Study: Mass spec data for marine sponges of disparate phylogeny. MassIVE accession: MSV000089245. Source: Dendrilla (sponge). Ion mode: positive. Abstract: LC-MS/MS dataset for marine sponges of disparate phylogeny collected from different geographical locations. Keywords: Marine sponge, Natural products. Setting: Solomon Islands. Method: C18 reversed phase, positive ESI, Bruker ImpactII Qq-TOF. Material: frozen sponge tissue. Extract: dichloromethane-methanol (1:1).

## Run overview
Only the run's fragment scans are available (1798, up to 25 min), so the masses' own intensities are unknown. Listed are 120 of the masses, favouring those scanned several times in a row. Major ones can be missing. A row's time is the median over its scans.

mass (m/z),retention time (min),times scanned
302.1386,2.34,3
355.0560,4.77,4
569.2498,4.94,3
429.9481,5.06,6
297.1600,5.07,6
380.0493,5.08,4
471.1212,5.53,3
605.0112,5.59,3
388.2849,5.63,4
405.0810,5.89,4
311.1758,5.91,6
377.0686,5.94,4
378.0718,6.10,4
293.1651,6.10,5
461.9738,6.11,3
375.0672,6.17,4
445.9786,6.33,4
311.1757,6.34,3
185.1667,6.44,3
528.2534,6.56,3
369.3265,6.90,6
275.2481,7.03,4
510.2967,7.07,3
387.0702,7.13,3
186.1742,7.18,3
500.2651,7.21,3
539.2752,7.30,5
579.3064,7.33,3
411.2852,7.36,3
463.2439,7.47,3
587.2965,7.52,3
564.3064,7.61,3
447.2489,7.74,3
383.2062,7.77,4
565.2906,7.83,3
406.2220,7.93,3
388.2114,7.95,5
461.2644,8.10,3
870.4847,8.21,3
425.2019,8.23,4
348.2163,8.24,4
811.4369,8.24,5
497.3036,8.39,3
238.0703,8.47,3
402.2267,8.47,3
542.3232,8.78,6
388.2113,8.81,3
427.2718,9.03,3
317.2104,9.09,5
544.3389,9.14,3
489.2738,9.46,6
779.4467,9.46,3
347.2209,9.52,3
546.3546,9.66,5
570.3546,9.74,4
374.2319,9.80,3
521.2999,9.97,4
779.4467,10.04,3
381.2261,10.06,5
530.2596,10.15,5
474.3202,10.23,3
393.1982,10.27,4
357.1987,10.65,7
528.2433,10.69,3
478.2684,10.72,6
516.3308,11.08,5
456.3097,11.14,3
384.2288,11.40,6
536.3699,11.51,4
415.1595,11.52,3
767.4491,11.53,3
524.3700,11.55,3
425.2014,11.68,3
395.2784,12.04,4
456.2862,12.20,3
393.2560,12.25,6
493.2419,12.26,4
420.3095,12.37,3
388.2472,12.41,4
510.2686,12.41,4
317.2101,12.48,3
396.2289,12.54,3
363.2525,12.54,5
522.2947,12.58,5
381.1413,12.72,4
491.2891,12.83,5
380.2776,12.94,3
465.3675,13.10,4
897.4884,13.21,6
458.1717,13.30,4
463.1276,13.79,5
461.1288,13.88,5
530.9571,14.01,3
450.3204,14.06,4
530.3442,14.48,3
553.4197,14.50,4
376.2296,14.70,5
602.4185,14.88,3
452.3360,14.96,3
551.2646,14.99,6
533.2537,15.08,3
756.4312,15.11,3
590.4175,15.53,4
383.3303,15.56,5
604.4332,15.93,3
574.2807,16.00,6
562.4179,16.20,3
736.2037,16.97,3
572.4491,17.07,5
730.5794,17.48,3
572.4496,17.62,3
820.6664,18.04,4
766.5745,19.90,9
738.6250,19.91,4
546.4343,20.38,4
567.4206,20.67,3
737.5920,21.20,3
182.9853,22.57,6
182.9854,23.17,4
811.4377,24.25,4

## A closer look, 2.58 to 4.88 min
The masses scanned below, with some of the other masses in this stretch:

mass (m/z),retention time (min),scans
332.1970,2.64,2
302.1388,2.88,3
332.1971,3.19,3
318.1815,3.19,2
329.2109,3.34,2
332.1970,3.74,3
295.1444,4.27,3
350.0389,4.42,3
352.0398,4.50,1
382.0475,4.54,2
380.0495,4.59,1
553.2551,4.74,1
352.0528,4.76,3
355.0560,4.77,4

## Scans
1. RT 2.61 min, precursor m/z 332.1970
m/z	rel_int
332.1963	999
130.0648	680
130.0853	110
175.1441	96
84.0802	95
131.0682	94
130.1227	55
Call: C18H26N3O3+; most likely C18H25N3O3 as [M+H]+. No structure assigned. Confidence 0.90.
Peak assignments:
84.0802 C5H10N+
130.0648 C9H8N+
130.0853 C6H12NO2+
130.1227 C7H16NO+
175.1441 C8H19N2O2+
332.1963 C18H26N3O3+ (precursor)
Possible structures for C18H25N3O3 [M+H]+ (probability):
CN(C)CCCCC(NC(=O)Cc1c[nH]c2ccccc12)C(=O)O (in silico), p=0.20
something else, p=0.80

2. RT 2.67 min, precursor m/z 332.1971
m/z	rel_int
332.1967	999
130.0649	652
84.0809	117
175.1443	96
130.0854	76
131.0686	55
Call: C18H26N3O3+; most likely C18H25N3O3 as [M+H]+. No structure assigned. Confidence 0.90.
Peak assignments:
84.0809 C5H10N+
130.0649 C9H8N+
130.0854 C6H12NO2+
175.1443 C8H19N2O2+
332.1967 C18H26N3O3+ (precursor)
Possible structures for C18H25N3O3 [M+H]+ (probability):
CN(C)CCCCC(NC(=O)Cc1c[nH]c2ccccc12)C(=O)O (in silico), p=0.20
something else, p=0.80

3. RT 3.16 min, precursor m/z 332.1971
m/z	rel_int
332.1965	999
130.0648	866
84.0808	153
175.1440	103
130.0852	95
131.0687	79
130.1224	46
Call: C18H26N3O3+; most likely C18H25N3O3 as [M+H]+. No structure assigned. Confidence 0.90.
Peak assignments:
84.0808 C5H10N+
130.0648 C9H8N+
130.0852 C6H12NO2+
130.1224 C7H16NO+
175.1440 C8H19N2O2+
332.1965 C18H26N3O3+ (precursor)
Possible structures for C18H25N3O3 [M+H]+ (probability):
CN(C)CCCCC(NC(=O)Cc1c[nH]c2ccccc12)C(=O)O (in silico), p=0.20
something else, p=0.80

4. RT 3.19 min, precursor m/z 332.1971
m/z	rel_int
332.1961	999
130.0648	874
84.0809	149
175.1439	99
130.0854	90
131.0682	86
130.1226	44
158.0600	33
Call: C18H26N3O3+; most likely C18H25N3O3 as [M+H]+. No structure assigned. Confidence 0.90.
Peak assignments:
84.0809 C5H10N+
130.0648 C9H8N+
130.0854 C6H12NO2+
130.1226 C7H16NO+
175.1439 C8H19N2O2+
332.1961 C18H26N3O3+ (precursor)
Possible structures for C18H25N3O3 [M+H]+ (probability):
CN(C)CCCCC(NC(=O)Cc1c[nH]c2ccccc12)C(=O)O (in silico), p=0.20
something else, p=0.80

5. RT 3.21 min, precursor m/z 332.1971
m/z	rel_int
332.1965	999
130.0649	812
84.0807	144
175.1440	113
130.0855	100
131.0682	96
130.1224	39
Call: C18H26N3O3+; most likely C18H25N3O3 as [M+H]+. No structure assigned. Confidence 0.90.
Peak assignments:
84.0807 C5H10N+
130.0649 C9H8N+
130.0855 C6H12NO2+
130.1224 C7H16NO+
175.1440 C8H19N2O2+
332.1965 C18H26N3O3+ (precursor)
Possible structures for C18H25N3O3 [M+H]+ (probability):
CN(C)CCCCC(NC(=O)Cc1c[nH]c2ccccc12)C(=O)O (in silico), p=0.20
something else, p=0.80

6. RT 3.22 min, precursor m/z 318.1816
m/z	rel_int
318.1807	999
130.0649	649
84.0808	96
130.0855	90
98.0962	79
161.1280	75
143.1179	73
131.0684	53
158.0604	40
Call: C17H24N3O3+; most likely C17H23N3O3 as [M+H]+. No structure assigned. Confidence 0.88.
Peak assignments:
84.0808 C5H10N+
98.0962 C6H12N+
130.0649 C9H8N+
130.0855 C6H12NO2+
143.1179 C7H15N2O+
158.0604 C10H8NO+
161.1280 C7H17N2O2+
318.1807 C17H24N3O3+ (precursor)
Possible structures for C17H23N3O3 [M+H]+ (probability):
CNCCCCC(NC(=O)Cc1c[nH]c2ccccc12)C(=O)O (in silico), p=0.12
something else, p=0.88

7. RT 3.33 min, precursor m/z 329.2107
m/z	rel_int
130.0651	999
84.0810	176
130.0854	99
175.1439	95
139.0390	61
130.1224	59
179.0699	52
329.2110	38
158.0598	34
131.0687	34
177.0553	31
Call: Small ions: 139.0390 C7H7O3+, 130.1224 C7H16NO+, 84.0810 C5H10N+. Possible markers: 84.0810 (lysine or pipecolate immonium).

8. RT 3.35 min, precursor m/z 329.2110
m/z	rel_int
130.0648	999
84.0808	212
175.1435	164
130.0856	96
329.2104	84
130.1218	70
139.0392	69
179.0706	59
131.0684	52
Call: Small ions: 139.0392 C7H7O3+, 84.0808 C5H10N+. Possible markers: 84.0808 (lysine or pipecolate immonium).

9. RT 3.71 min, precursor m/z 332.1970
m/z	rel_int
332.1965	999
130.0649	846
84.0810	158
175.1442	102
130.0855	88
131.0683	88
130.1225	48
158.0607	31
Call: C18H26N3O3+; most likely C18H25N3O3 as [M+H]+. No structure assigned. Confidence 0.90.
Peak assignments:
84.0810 C5H10N+
130.0649 C9H8N+
130.0855 C6H12NO2+
130.1225 C7H16NO+
175.1442 C8H19N2O2+
332.1965 C18H26N3O3+ (precursor)
Possible structures for C18H25N3O3 [M+H]+ (probability):
CN(C)CCCCC(NC(=O)Cc1c[nH]c2ccccc12)C(=O)O (in silico), p=0.20
something else, p=0.80

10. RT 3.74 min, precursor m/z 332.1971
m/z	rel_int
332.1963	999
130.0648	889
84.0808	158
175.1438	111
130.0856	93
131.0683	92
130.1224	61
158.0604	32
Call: C18H26N3O3+; most likely C18H25N3O3 as [M+H]+. No structure assigned. Confidence 0.90.
Peak assignments:
84.0808 C5H10N+
130.0648 C9H8N+
130.0856 C6H12NO2+
130.1224 C7H16NO+
175.1438 C8H19N2O2+
332.1963 C18H26N3O3+ (precursor)
Possible structures for C18H25N3O3 [M+H]+ (probability):
CN(C)CCCCC(NC(=O)Cc1c[nH]c2ccccc12)C(=O)O (in silico), p=0.20
something else, p=0.80

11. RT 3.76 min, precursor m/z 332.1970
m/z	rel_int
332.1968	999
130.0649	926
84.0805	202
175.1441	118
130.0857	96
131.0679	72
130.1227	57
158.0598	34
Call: C18H26N3O3+; most likely C18H25N3O3 as [M+H]+. No structure assigned. Confidence 0.90.
Peak assignments:
84.0805 C5H10N+
130.0649 C9H8N+
130.0857 C6H12NO2+
130.1227 C7H16NO+
175.1441 C8H19N2O2+
332.1968 C18H26N3O3+ (precursor)
Possible structures for C18H25N3O3 [M+H]+ (probability):
CN(C)CCCCC(NC(=O)Cc1c[nH]c2ccccc12)C(=O)O (in silico), p=0.20
something else, p=0.80

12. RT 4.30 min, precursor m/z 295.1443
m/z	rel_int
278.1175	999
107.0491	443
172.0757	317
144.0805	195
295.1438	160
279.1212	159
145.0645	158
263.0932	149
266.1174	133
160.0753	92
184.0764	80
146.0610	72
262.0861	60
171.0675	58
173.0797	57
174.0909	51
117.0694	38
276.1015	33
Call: C18H19N2O2+; most likely C18H18N2O2 as [M+H]+. No structure assigned. Confidence 0.95.
Peak assignments:
107.0491 C7H7O+
144.0805 C10H10N+
145.0645 C10H9O+
160.0753 C10H10NO+
172.0757 C11H10NO+
174.0909 C11H12NO+
263.0932 C17H13NO2+•
266.1174 C17H16NO2+ (loss of CH3N)
278.1175 C18H16NO2+ (loss of NH3)
295.1438 C18H19N2O2+ (precursor)
Possible structures for C18H18N2O2 [M+H]+ (probability):
Oc1ccc(CC2NCCc3c2[nH]c2ccc(O)cc32)cc1 (in silico), p=0.13
something else, p=0.87

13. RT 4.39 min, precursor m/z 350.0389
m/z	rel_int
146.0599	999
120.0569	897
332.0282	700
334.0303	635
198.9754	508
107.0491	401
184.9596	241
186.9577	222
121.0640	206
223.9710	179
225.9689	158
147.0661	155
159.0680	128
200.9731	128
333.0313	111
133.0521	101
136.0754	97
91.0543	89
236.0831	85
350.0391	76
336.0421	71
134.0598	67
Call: Mass differences fit H2O to 332.0282. Small ions: 136.0754 C8H10NO+, 107.0491 C7H7O+, 91.0543 C7H7+.

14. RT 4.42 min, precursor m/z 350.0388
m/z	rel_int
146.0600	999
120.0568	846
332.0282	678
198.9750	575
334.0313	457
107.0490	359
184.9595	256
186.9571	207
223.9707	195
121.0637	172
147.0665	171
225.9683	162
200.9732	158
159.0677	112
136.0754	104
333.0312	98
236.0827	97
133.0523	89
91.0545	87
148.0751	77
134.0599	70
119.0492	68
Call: Mass differences fit H2O to 332.0282. Small ions: 136.0754 C8H10NO+, 107.0490 C7H7O+, 91.0545 C7H7+.

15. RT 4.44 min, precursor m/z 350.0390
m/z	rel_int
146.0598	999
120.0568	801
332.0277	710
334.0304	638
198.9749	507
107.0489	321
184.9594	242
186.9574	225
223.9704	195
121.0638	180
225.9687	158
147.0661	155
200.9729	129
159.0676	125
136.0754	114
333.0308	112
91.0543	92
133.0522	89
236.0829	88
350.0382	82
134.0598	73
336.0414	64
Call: Mass differences fit H2O to 332.0277. Small ions: 136.0754 C8H10NO+, 107.0489 C7H7O+, 91.0543 C7H7+.

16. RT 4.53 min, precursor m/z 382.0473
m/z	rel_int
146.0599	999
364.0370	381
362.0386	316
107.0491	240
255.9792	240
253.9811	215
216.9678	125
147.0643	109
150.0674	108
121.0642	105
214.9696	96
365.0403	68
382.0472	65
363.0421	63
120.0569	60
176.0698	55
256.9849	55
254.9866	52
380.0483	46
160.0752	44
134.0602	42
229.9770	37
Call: Mass differences fit H2O to 364.0370. Small ions: 107.0491 C7H7O+.

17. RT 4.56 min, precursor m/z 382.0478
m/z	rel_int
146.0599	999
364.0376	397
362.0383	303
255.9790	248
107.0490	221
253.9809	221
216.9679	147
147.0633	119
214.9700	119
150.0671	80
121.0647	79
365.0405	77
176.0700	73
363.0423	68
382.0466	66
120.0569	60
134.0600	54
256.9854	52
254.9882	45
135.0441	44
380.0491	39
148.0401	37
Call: Mass differences fit H2O to 364.0376. Small ions: 121.0647 C8H9O+, 107.0490 C7H7O+.

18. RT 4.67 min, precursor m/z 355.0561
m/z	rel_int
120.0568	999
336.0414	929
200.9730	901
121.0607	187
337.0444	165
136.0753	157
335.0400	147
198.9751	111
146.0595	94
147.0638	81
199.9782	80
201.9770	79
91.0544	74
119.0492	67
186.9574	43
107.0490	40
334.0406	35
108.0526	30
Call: Small ions: 136.0753 C8H10NO+, 91.0544 C7H7+. Possible markers: 136.0753 (tyrosine immonium).

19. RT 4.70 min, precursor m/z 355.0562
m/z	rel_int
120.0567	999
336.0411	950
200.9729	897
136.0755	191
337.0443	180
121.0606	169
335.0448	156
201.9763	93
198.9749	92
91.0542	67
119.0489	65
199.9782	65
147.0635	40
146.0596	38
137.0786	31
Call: Small ions: 136.0755 C8H10NO+, 91.0542 C7H7+. Possible markers: 136.0755 (tyrosine immonium).

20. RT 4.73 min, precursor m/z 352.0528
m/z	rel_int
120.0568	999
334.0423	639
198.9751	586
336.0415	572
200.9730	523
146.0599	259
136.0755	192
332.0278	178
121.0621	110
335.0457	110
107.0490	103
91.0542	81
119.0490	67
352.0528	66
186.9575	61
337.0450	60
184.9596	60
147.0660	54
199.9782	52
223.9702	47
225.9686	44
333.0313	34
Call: Mass differences fit H2O to 334.0423. Small ions: 136.0755 C8H10NO+, 107.0490 C7H7O+, 91.0542 C7H7+. Possible markers: 136.0755 (tyrosine immonium).

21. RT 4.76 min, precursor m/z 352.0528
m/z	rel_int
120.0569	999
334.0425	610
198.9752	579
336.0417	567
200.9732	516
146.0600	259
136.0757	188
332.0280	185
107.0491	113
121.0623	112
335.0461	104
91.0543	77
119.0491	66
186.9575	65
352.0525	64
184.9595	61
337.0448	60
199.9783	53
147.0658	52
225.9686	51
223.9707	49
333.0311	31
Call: Mass differences fit H2O to 334.0425. Small ions: 136.0757 C8H10NO+, 107.0491 C7H7O+, 91.0543 C7H7+. Possible markers: 136.0757 (tyrosine immonium).

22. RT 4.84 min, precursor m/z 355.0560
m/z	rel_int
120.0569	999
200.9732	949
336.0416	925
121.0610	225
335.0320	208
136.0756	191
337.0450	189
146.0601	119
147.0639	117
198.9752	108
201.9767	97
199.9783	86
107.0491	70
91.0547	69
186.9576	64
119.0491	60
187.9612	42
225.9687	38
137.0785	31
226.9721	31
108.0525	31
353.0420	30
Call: Small ions: 136.0756 C8H10NO+, 107.0491 C7H7O+, 91.0547 C7H7+. Possible markers: 136.0756 (tyrosine immonium).

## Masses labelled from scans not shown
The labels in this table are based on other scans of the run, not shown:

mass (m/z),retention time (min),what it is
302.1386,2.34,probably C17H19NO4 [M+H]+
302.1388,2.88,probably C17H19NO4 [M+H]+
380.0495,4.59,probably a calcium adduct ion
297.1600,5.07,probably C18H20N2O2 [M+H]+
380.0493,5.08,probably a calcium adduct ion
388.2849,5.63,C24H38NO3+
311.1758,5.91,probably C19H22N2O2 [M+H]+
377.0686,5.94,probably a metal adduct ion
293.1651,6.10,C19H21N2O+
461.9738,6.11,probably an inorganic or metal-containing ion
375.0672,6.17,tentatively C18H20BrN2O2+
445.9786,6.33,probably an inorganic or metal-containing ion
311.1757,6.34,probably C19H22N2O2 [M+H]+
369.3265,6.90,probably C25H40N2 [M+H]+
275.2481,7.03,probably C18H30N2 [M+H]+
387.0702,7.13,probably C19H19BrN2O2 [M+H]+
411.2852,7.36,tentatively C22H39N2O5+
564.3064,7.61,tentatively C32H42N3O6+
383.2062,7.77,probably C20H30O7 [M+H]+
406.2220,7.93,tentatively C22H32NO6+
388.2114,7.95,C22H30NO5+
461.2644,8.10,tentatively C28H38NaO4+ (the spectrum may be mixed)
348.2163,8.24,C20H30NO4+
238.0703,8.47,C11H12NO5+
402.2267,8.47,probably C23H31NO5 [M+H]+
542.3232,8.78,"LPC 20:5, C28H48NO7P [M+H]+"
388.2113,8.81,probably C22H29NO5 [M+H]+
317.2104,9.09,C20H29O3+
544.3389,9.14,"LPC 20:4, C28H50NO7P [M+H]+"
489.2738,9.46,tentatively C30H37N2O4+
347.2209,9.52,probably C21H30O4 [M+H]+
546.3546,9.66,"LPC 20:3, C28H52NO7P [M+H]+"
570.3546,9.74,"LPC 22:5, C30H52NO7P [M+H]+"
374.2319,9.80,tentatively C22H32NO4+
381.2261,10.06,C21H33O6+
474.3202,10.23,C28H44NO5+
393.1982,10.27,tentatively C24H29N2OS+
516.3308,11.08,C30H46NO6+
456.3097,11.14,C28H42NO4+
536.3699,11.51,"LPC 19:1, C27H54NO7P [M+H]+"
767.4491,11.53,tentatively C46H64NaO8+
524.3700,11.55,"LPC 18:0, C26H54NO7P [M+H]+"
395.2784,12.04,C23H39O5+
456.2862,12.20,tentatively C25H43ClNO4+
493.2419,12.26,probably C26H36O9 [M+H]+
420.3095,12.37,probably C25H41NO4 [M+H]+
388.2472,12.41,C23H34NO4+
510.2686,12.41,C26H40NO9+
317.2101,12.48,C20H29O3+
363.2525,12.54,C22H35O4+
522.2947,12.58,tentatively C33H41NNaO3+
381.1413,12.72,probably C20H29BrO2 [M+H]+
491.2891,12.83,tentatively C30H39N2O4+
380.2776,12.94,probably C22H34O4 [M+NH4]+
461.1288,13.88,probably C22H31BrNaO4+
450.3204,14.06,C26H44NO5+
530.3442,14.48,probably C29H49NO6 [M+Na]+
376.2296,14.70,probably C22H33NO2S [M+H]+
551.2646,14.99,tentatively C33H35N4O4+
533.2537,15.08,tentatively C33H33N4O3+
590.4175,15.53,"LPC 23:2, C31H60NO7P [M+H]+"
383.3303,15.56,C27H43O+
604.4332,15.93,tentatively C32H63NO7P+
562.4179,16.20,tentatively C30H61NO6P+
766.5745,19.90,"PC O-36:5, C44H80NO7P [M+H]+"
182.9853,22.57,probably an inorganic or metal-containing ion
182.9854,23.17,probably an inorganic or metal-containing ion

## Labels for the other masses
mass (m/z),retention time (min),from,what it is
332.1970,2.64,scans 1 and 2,probably C18H25N3O3 [M+H]+
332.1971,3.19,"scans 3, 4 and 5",probably C18H25N3O3 [M+H]+
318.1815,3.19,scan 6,probably C17H23N3O3 [M+H]+
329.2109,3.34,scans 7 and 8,unlabelled
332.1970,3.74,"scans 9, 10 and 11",probably C18H25N3O3 [M+H]+
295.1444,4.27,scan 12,probably C18H18N2O2 [M+H]+
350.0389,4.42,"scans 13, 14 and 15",unlabelled
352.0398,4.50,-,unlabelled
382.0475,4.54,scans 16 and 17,unlabelled
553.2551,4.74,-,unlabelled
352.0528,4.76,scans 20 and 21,unlabelled
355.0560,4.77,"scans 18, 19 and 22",unlabelled
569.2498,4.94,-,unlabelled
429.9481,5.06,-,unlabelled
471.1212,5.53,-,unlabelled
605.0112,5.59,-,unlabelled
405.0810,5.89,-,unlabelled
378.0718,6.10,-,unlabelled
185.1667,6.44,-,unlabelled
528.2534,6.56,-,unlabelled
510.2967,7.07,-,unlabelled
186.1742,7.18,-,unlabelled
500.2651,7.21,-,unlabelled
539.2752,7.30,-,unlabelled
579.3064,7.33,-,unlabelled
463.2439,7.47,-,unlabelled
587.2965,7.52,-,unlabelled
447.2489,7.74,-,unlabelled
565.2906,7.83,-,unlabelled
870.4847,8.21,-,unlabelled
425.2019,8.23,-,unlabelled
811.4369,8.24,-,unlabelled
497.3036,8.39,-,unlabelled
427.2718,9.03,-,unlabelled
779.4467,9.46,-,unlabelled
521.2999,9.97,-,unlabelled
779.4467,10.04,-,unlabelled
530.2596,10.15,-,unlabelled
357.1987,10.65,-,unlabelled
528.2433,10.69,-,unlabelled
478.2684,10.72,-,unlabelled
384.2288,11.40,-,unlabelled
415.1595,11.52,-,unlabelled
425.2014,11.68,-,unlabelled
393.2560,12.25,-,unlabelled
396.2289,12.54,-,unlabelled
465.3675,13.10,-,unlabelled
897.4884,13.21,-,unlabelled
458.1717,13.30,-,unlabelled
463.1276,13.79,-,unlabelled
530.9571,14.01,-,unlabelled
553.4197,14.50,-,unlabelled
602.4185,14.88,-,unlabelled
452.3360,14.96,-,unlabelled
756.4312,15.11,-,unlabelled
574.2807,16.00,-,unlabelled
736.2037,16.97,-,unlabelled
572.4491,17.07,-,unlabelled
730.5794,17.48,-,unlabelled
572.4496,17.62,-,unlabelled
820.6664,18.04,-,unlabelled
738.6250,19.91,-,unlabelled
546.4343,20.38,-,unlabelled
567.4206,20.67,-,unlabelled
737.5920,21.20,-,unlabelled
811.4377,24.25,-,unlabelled